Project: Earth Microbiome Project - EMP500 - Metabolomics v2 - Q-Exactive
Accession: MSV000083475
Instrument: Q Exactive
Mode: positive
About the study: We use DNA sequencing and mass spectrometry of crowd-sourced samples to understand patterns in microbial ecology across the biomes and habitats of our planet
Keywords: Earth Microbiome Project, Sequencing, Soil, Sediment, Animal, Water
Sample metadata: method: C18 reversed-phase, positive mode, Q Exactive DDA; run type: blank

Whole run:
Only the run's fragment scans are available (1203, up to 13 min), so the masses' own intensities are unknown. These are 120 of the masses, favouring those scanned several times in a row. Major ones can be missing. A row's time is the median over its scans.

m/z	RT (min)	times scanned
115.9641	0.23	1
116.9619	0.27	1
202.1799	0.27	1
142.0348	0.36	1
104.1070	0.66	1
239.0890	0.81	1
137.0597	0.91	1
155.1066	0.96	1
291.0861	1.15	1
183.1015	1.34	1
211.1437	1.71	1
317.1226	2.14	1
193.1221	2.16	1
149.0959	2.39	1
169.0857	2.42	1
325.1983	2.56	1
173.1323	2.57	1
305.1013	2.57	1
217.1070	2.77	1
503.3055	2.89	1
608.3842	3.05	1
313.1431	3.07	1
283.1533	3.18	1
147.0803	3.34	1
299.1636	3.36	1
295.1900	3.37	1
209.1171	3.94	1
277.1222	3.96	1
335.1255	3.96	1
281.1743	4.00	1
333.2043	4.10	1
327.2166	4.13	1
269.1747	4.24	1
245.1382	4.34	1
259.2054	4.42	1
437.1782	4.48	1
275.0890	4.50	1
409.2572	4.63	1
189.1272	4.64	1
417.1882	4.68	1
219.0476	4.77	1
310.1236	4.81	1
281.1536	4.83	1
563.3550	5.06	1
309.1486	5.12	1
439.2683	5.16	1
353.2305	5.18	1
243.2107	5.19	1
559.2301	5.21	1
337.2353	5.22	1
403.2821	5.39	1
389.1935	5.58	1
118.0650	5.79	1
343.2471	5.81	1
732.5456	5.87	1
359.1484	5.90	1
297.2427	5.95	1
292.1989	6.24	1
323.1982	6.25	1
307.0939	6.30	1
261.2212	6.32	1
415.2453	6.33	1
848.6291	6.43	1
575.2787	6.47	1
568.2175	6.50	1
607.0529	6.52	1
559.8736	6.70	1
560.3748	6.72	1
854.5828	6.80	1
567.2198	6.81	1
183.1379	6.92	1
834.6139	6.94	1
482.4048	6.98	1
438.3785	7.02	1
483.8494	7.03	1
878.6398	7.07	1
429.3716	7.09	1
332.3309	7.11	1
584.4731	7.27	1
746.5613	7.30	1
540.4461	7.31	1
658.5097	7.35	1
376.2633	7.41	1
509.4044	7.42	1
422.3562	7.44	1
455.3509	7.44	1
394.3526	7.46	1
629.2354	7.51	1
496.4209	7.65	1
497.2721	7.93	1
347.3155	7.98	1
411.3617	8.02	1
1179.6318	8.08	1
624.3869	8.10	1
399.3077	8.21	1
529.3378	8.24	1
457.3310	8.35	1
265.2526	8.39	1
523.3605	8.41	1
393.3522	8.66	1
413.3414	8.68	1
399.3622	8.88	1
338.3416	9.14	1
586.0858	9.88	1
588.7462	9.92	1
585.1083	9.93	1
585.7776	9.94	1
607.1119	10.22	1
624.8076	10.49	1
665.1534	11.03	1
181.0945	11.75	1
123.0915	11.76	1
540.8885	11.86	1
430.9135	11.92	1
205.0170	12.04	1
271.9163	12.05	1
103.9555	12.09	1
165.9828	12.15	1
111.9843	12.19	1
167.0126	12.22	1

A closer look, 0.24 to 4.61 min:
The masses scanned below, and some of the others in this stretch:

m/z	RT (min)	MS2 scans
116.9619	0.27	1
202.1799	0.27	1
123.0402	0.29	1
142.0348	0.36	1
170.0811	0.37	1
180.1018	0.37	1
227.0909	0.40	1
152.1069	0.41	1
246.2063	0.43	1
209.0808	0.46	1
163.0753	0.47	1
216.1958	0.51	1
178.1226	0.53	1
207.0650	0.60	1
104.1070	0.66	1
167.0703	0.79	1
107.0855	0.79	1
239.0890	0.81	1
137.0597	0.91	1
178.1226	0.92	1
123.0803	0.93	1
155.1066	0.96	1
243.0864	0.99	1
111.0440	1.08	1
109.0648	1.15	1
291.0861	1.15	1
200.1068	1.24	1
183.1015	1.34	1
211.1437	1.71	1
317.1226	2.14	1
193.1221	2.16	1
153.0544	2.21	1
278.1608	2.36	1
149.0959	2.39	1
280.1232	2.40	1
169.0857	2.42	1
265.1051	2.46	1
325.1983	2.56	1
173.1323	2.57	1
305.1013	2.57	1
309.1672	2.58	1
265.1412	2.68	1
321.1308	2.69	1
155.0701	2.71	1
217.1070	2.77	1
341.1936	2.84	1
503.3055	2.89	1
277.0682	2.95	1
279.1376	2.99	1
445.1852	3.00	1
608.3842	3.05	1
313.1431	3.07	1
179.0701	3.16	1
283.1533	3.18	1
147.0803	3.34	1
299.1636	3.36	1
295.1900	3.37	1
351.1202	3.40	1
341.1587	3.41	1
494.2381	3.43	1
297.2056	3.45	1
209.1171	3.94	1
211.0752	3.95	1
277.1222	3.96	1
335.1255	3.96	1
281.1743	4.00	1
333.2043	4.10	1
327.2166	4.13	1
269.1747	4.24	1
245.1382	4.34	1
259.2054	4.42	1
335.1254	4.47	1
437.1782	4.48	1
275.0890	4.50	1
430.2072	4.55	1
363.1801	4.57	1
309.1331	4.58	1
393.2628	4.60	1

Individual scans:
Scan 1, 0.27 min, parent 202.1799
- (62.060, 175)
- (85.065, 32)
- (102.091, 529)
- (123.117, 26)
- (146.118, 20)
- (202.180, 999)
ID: [M+H]+ of 4-Hydroxy-1-(2-hydroxyethyl)-2,2,6,6-tetramethylpiperidine (C11H23NO2); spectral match. CC1(C)CC(O)CC(C)(C)N1CCO.
Peak assignments: 202.180 = precursor; 146.118 = C7H16NO2+ loss of C4H8; 123.117 = C9H15+; 102.091 = C5H12NO+; 85.065 = C5H9O+; 62.060 = C2H8NO+

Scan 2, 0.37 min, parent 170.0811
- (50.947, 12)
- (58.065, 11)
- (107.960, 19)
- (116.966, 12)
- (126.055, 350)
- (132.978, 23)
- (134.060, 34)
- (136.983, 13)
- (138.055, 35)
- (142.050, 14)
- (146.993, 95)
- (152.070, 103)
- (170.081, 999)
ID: Ion C8H12NO3+, likely [M+H]+ of C8H11NO3; structure open.
Peak assignments: 170.081 = precursor; 152.070 = C8H10NO2+ loss of H2O; 138.055 = C7H8NO2+ loss of CH4O; 134.060 = C8H8NO+ loss of 2 H2O; 126.055 = C6H8NO2+ loss of C2H4O

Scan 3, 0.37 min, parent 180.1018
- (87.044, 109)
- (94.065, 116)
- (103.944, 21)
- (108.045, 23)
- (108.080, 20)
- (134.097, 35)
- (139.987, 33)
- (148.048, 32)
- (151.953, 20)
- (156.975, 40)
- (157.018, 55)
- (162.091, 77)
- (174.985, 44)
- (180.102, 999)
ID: Composition C10H14NO2+; not identified further.
Peak assignments: 180.102 = precursor; 162.091 = C10H12NO+ loss of H2O; 134.097 = C9H12N+ loss of CH2O2; 108.080 = C7H10N+ loss of C3H4O2; 108.045 = C6H6NO+ loss of C4H8O; 94.065 = C6H8N+ loss of C4H6O2; 87.044 = C4H7O2+ loss of C6H7N

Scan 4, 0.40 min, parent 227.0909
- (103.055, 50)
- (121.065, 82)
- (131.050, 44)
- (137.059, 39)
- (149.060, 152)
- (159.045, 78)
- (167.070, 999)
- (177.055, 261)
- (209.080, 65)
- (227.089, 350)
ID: Ion C11H15O5+, likely [M+H]+ of C11H14O5; structure open.
Peak assignments: 227.089 = precursor; 209.080 = C11H13O4+ loss of H2O; 177.055 = C10H9O3+; 167.070 = C9H11O3+ loss of C2H4O2; 159.045 = C10H7O2+; 149.060 = C9H9O2+ loss of C2H6O3; 131.050 = C9H7O+; 121.065 = C8H9O+; 103.055 = C8H7+

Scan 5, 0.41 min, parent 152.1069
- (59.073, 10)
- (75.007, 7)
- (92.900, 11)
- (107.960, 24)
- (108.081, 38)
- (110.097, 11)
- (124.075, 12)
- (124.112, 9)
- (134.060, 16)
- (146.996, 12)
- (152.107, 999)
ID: Composition C9H14NO+; not identified further.
Peak assignments: 152.107 = precursor; 124.112 = C8H14N+ loss of CO; 124.075 = C7H10NO+ loss of C2H4; 110.097 = C7H12N+ loss of C2H2O; 108.081 = C7H10N+ loss of C2H4O
Possible structures for C9H15NO2 [M+H-H2O]+ (probability): 2-(2,3,5,6,7,8-hexahydro-1H-pyrrolizin-1-yl)acetic acid, O=C(O)CC1CCN2CCCC12 (21%); something else (79%)

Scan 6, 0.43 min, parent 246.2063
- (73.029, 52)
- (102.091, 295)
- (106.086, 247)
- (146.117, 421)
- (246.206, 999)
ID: Composition C13H28NO3+; not identified further.
Peak assignments: 246.206 = precursor; 146.117 = C7H16NO2+; 106.086 = C4H12NO2+; 102.091 = C5H12NO+; 73.029 = C3H5O2+

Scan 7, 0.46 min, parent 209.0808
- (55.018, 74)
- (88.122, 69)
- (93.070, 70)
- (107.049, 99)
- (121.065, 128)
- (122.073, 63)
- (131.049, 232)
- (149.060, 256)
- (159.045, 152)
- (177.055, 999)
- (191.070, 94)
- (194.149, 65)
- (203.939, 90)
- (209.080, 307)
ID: Appears at about the same time as scan 4, and together they fit one molecule, C11H14O5, as [M+H]+ there and [M+H-H2O]+ here. The ion is then C11H13O4+.
Peak assignments: 209.080 = precursor; 191.070 = C11H11O3+ loss of H2O; 177.055 = C10H9O3+ loss of CH4O; 159.045 = C10H7O2+; 149.060 = C9H9O2+ loss of C2H4O2; 131.049 = C9H7O+ loss of C2H6O3; 121.065 = C8H9O+ loss of C3H4O3; 107.049 = C7H7O+; 93.070 = C7H9+; 55.018 = C3H3O+

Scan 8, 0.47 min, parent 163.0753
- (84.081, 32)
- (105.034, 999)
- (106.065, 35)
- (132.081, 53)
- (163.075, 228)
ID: Ion C10H11O2+, likely [M+H]+ of C10H10O2; structure open.
Peak assignments: 163.075 = precursor; 105.034 = C7H5O+ loss of C3H6O

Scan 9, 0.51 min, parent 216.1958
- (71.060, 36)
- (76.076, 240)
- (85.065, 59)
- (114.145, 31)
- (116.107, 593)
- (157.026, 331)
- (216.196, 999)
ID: Ion C12H26NO2+, likely [M+H]+ of C12H25NO2; structure open.
Peak assignments: 216.196 = precursor; 116.107 = C6H14NO+; 85.065 = C5H9O+; 76.076 = C3H10NO+
Possible structures for C12H25NO2 [M+H]+ (probability): 1-(2-hydroxypropyl)-2,2,6,6-tetramethylpiperidin-4-ol, CC(O)CN1C(C)(C)CC(O)CC1(C)C (46%); 1-(2-methoxyethyl)-2,2,6,6-tetramethylpiperidin-4-ol, COCCN1C(C)(C)CC(O)CC1(C)C (4%); 1-(3-hydroxypropyl)-2,2,6,6-tetramethylpiperidin-4-ol, CC1(C)CC(O)CC(C)(C)N1CCCO (in silico) (4%); 2,2,6,6-tetramethyl-1-propan-2-yloxypiperidin-4-ol, CC(C)ON1C(C)(C)CC(O)CC1(C)C (3%); something else (43%)

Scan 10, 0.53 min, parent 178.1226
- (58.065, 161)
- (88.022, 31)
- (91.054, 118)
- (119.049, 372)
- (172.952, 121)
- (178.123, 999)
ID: Composition C11H16NO+; not identified further.
Peak assignments: 178.123 = precursor; 119.049 = C8H7O+ loss of C3H9N; 91.054 = C7H7+ loss of C4H9NO; 58.065 = C3H8N+
Possible structures for C11H16NO [M]+ (probability): (3-formylphenyl)methyl-trimethylazanium, C[N+](C)(C)Cc1cccc(C=O)c1 (34%); (2-formylphenyl)methyl-trimethylazanium, C[N+](C)(C)Cc1ccccc1C=O (27%); trimethyl(phenacyl)azanium, C[N+](C)(C)CC(=O)c1ccccc1 (16%); (4-formylphenyl)methyl-trimethylazanium, C[N+](C)(C)Cc1ccc(C=O)cc1 (4%); something else (19%)

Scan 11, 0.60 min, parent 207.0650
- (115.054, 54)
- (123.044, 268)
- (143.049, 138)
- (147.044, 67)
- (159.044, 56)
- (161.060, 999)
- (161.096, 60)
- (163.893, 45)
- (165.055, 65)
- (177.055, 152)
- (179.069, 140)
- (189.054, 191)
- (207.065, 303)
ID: Ion C11H11O4+, likely [M+H]+ of C11H10O4; structure open.
Peak assignments: 207.065 = precursor; 189.054 = C11H9O3+ loss of H2O; 179.069 = C10H11O3+ loss of CO; 177.055 = C10H9O3+ loss of CH2O; 165.055 = C9H9O3+ loss of C2H2O; 161.060 = C10H9O2+ loss of CH2O2; 159.044 = C10H7O2+ loss of CH4O2; 147.044 = C9H7O2+ loss of C2H4O2; 143.049 = C10H7O+ loss of CH2O2 + H2O; 123.044 = C7H7O2+ loss of C4H4O2; 115.054 = C9H7+ loss of C2H4O4

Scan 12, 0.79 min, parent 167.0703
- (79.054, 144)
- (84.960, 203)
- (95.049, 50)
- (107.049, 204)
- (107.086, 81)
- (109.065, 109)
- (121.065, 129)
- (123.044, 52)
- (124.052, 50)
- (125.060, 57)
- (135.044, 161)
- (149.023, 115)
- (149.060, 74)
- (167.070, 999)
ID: Composition C9H11O3+; not identified further.
Peak assignments: 167.070 = precursor; 149.060 = C9H9O2+ loss of H2O; 135.044 = C8H7O2+ loss of CH4O; 125.060 = C7H9O2+ loss of C2H2O; 124.052 = C7H8O2+•; 123.044 = C7H7O2+ loss of C2H4O; 121.065 = C8H9O+ loss of CH2O2; 109.065 = C7H9O+ loss of C2H2O2; 107.049 = C7H7O+ loss of C2H4O2; 95.049 = C6H7O+ loss of C3H4O2; 79.054 = C6H7+ loss of C3H4O3

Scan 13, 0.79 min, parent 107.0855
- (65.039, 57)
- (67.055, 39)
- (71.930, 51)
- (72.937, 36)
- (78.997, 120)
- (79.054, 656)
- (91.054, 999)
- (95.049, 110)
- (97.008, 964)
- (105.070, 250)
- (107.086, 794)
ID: Composition C8H11+; not identified further.
Peak assignments: 107.086 = precursor; 91.054 = C7H7+ loss of CH4; 79.054 = C6H7+ loss of C2H4; 65.039 = C5H5+ loss of C3H6
Possible structures for C8H12O [M+H-H2O]+ (probability): 2,5-dimethylcyclohexa-2,4-dien-1-ol, CC1=CC=C(C)C(O)C1 (7%); 1,5-dimethylcyclohexa-2,4-dien-1-ol, CC1=CC=CC(C)(O)C1 (6%); 1,4-dimethylcyclohexa-2,4-dien-1-ol, CC1=CCC(C)(O)C=C1 (5%); something else (82%)

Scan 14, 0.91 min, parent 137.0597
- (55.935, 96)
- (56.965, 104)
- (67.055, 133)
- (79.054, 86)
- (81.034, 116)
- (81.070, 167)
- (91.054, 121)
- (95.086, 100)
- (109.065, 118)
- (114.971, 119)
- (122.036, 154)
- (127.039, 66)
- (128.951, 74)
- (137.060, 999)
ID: Composition C8H9O2+; not identified further.
Peak assignments: 137.060 = precursor; 122.036 = C7H6O2+•; 109.065 = C7H9O+ loss of CO; 91.054 = C7H7+ loss of CH2O2; 81.070 = C6H9+ loss of C2O2; 81.034 = C5H5O+ loss of C3H4O; 79.054 = C6H7+ loss of C2H2O2; 67.055 = C5H7+ loss of C3H2O2

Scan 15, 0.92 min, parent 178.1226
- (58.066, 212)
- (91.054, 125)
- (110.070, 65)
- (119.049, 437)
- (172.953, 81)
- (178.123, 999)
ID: Composition C11H16NO+; not identified further.
Peak assignments: 178.123 = precursor; 119.049 = C8H7O+ loss of C3H9N; 91.054 = C7H7+ loss of C4H9NO; 58.066 = C3H8N+
Possible structures for C11H16NO [M]+ (probability): (3-formylphenyl)methyl-trimethylazanium, C[N+](C)(C)Cc1cccc(C=O)c1 (34%); (2-formylphenyl)methyl-trimethylazanium, C[N+](C)(C)Cc1ccccc1C=O (27%); trimethyl(phenacyl)azanium, C[N+](C)(C)CC(=O)c1ccccc1 (16%); (4-formylphenyl)methyl-trimethylazanium, C[N+](C)(C)Cc1ccc(C=O)cc1 (4%); something else (19%)

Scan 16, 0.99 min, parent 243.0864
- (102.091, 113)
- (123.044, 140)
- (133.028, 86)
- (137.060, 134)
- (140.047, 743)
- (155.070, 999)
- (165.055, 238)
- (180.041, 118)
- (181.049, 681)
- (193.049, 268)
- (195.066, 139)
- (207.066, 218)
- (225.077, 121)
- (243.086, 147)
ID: Ion C11H15O6+, likely [M+H]+ of C11H14O6; structure open.
Peak assignments: 243.086 = precursor; 207.066 = C11H11O4+ loss of 2 H2O; 195.066 = C10H11O4+ loss of CH4O2; 193.049 = C10H9O4+; 181.049 = C9H9O4+ loss of C2H6O2; 180.041 = C9H8O4+•; 165.055 = C9H9O3+ loss of C2H6O3; 155.070 = C8H11O3+ loss of C3H4O3; 140.047 = C7H8O3+•; 137.060 = C8H9O2+; 133.028 = C8H5O2+; 123.044 = C7H7O2+
Possible structures for C11H14O6 [M+H]+ (probability): 2,3-dihydroxy-1-(4-hydroxy-3,5-dimethoxyphenyl)propan-1-one, COc1cc(C(=O)C(O)CO)cc(OC)c1O (48%); methyl 2-hydroxy-2-(4-hydroxy-3,5-dimethoxyphenyl)acetate, COC(=O)C(O)c1cc(OC)c(O)c(OC)c1 (4%); something else (48%)

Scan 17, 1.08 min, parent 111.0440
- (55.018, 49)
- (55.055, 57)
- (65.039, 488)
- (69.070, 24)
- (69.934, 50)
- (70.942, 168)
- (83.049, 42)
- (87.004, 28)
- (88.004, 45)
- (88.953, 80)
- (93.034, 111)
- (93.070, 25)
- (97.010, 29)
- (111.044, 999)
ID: Ion C6H7O2+, likely [M+H]+ of C6H6O2; structure open.
Peak assignments: 111.044 = precursor; 93.034 = C6H5O+ loss of H2O; 83.049 = C5H7O+ loss of CO; 65.039 = C5H5+ loss of CH2O2; 55.055 = C4H7+ loss of C2O2; 55.018 = C3H3O+ loss of C3H4O
Possible structures for C6H6O2 [M+H]+ (probability): Catechol, Oc1ccccc1O (21%); Resorcinol, Oc1cccc(O)c1 (6%); 2-methylidenecyclopentane-1,3-dione, C=C1C(=O)CCC1=O (4%); 2-Cyclohexene-1,4-dione, O=C1C=CC(=O)CC1 (3%); something else (66%)

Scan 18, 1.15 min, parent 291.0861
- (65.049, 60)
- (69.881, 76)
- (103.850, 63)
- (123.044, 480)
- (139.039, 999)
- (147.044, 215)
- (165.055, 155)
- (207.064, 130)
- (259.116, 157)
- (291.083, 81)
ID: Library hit: epicatechin; C15H14O6; [M+H]+; Oc1cc(O)c2c(c1)OC(c1ccc(O)c(O)c1)C(O)C2. Could also be 3`,4,4`,5,7-Pentahydroxyflavan (Oc1cc(O)c2c(c1)OC(c1ccc(O)c(O)c1)CC2O).
Peak assignments: 291.083 = precursor; 207.064 = C11H11O4+ loss of C4H4O2; 165.055 = C9H9O3+; 147.044 = C9H7O2+; 139.039 = C7H7O3+; 123.044 = C7H7O2+

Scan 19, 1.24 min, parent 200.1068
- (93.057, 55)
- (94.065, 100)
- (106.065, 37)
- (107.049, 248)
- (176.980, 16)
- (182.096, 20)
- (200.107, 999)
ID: Ion C13H14NO+, likely [M+H]+ of C13H13NO; structure open.
Peak assignments: 200.107 = precursor; 182.096 = C13H12N+ loss of H2O; 107.049 = C7H7O+ loss of C6H7N; 106.065 = C7H8N+ loss of C6H6O; 94.065 = C6H8N+; 93.057 = C6H7N+•

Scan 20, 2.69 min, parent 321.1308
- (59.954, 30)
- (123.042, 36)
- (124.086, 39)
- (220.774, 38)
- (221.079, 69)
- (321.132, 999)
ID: Composition C15H22NaO6+; not identified further.
Peak assignments: 321.132 = precursor; 221.079 = C10H14NaO4+; 123.042 = C5H8NaO2+
Possible structures for C15H22O6 [M+Na]+ (probability): Phomopsolidone B, CC=C(C)C(=O)OC(C=CC(O)C(C)O)C1CCC(=O)O1 (24%); 6,7-dihydrophomopsolide B, CC=C(C)C(=O)OC1C=CC(=O)OC1CCC(O)C(C)O (7%); CC=C(C)C(=O)OC1CCC(=O)OC1C=CC(O)C(C)O (5%); something else (64%)

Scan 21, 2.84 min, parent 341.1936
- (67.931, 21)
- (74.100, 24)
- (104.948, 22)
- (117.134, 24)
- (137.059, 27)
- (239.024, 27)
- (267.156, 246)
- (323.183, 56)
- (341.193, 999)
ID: Composition C16H30NaO6+; not identified further.
Peak assignments: 341.193 = precursor; 323.183 = C16H28NaO5+ loss of H2O; 267.156 = C13H24NaO4+ loss of C3H6O2; 137.059 = C8H9O2+

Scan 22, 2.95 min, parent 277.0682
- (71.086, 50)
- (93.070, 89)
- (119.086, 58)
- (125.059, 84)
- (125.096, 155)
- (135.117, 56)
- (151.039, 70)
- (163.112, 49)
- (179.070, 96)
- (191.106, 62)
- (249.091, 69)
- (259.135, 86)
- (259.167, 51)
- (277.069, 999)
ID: Composition C12H14NaO6+; not identified further. This ion alone may not settle the call.
Peak assignments: 277.069 = precursor; 179.070 = C10H11O3+ loss of C2H3NaO3; 151.039 = C8H7O3+; 125.096 = C8H13O+; 125.059 = C7H9O2+; 119.086 = C9H11+; 93.070 = C7H9+; 71.086 = C5H11+

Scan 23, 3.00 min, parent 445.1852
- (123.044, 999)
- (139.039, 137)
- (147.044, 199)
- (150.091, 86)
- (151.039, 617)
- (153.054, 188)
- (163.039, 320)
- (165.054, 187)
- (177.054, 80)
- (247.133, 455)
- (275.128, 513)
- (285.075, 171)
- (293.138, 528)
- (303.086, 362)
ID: Composition C24H29O8+; not identified further.
Peak assignments: 303.086 = C16H15O6+; 293.138 = C16H21O5+; 285.075 = C16H13O5+; 275.128 = C16H19O4+; 247.133 = C15H19O3+; 177.054 = C10H9O3+; 165.054 = C9H9O3+; 163.039 = C9H7O3+; 153.054 = C8H9O3+; 151.039 = C8H7O3+; 147.044 = C9H7O2+; 139.039 = C7H7O3+; 123.044 = C7H7O2+

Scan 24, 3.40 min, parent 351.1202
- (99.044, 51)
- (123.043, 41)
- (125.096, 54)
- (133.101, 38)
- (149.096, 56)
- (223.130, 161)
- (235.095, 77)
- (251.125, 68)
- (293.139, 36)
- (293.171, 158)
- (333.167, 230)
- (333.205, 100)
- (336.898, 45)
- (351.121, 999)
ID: Tentative composition C19H20NaO5+. This ion alone may not settle the call.

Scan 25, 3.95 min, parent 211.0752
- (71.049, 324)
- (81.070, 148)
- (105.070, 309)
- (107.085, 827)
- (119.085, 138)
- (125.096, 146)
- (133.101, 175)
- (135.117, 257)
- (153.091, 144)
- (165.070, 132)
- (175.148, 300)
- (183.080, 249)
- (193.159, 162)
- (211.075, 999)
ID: Composition C14H11O2+; not identified further. Possibly formed in the source.

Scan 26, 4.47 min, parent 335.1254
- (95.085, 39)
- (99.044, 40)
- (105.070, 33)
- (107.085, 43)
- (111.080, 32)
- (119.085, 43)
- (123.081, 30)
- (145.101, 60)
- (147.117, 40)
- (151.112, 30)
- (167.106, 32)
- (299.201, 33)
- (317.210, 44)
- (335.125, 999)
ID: Ion C19H20NaO4+, likely [M+Na]+ of C19H20O4; structure open. This ion alone may not settle the call.
Peak assignments: 335.125 = precursor; 167.106 = C10H15O2+; 151.112 = C10H15O+; 147.117 = C11H15+; 145.101 = C11H13+; 123.081 = C8H11O+; 119.085 = C9H11+; 111.080 = C7H11O+; 107.085 = C8H11+; 105.070 = C8H9+; 99.044 = C5H7O2+; 95.085 = C7H11+

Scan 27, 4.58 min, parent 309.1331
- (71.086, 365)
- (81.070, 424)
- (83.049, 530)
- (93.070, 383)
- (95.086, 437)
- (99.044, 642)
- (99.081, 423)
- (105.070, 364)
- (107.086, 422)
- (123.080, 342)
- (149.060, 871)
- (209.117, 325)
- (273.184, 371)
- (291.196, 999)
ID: Tentative composition C16H21O6+.
Peak assignments: 209.117 = C12H17O3+; 149.060 = C9H9O2+; 123.080 = C8H11O+; 107.086 = C8H11+; 105.070 = C8H9+; 99.081 = C6H11O+; 99.044 = C5H7O2+; 95.086 = C7H11+; 93.070 = C7H9+; 83.049 = C5H7O+; 81.070 = C6H9+; 71.086 = C5H11+

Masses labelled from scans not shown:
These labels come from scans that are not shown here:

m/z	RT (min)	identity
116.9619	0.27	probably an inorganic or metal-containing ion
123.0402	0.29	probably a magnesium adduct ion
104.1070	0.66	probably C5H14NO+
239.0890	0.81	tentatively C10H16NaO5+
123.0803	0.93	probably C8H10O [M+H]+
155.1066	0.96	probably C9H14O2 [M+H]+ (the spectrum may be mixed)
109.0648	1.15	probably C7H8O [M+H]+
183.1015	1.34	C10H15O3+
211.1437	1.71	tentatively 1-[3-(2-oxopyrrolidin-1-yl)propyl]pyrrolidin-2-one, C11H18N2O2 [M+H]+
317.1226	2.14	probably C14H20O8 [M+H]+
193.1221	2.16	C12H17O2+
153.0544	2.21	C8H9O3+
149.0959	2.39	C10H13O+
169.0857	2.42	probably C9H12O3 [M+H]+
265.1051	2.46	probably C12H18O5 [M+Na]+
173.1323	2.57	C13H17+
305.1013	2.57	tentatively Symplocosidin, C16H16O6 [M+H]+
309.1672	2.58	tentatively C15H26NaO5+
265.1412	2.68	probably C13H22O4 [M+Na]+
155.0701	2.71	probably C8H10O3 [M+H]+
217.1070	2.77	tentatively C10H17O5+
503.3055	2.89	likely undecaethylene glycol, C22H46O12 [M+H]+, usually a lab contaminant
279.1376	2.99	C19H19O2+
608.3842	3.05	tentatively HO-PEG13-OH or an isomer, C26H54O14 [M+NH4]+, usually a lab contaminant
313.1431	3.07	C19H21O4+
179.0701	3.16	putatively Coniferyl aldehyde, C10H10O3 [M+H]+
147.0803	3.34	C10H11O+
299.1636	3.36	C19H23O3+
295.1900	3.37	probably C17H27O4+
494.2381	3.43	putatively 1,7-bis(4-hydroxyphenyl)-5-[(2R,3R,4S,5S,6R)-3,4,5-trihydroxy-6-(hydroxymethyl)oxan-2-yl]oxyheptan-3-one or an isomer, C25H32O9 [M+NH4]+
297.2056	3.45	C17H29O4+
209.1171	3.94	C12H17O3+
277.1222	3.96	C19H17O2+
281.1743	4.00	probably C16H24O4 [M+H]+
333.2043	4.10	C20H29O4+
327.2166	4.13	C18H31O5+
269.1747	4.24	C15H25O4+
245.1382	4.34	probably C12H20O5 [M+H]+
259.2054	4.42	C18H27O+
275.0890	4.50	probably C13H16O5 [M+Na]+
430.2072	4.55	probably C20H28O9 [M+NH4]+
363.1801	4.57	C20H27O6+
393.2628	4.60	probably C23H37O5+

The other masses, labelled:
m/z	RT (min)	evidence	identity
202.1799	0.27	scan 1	putatively 4-Hydroxy-1-(2-hydroxyethyl)-2,2,6,6-tetramethylpiperidine, C11H23NO2 [M+H]+, usually a lab contaminant
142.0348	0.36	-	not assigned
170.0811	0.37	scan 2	probably C8H11NO3 [M+H]+
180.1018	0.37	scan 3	C10H14NO2+
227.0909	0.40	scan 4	probably C11H14O5 [M+H]+
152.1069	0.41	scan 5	C9H14NO+
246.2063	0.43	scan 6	C13H28NO3+
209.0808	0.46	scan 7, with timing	probably [M+H-H2O]+ of the molecule that gives 227.0909 (C11H14O5)
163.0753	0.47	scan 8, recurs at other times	probably C10H10O2 [M+H]+ (perhaps background, or a peak's tail)
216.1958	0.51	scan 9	probably C12H25NO2 [M+H]+
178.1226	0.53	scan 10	C11H16NO+
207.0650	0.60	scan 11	probably C11H10O4 [M+H]+
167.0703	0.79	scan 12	C9H11O3+
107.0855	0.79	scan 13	C8H11+
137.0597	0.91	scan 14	C8H9O2+
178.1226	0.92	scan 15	C11H16NO+
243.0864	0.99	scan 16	probably C11H14O6 [M+H]+
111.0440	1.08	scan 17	probably C6H6O2 [M+H]+
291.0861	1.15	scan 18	putatively epicatechin or an isomer, C15H14O6 [M+H]+
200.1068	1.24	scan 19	probably C13H13NO [M+H]+
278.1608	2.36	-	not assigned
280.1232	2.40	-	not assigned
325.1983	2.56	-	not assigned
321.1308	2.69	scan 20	C15H22NaO6+
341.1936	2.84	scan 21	C16H30NaO6+
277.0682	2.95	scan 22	probably C12H14NaO6+
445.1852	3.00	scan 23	C24H29O8+
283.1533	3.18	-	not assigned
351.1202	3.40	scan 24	tentatively C19H20NaO5+
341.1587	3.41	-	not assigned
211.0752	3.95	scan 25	probably C14H11O2+
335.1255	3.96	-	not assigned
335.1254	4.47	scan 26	probably C19H20O4 [M+Na]+
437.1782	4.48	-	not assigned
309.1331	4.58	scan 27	tentatively C16H21O6+

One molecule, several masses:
- At 0.40 min, 2 masses probably come from one molecule, C11H14O5: 227.0909 [M+H]+ and 209.0808 [M+H-H2O]+.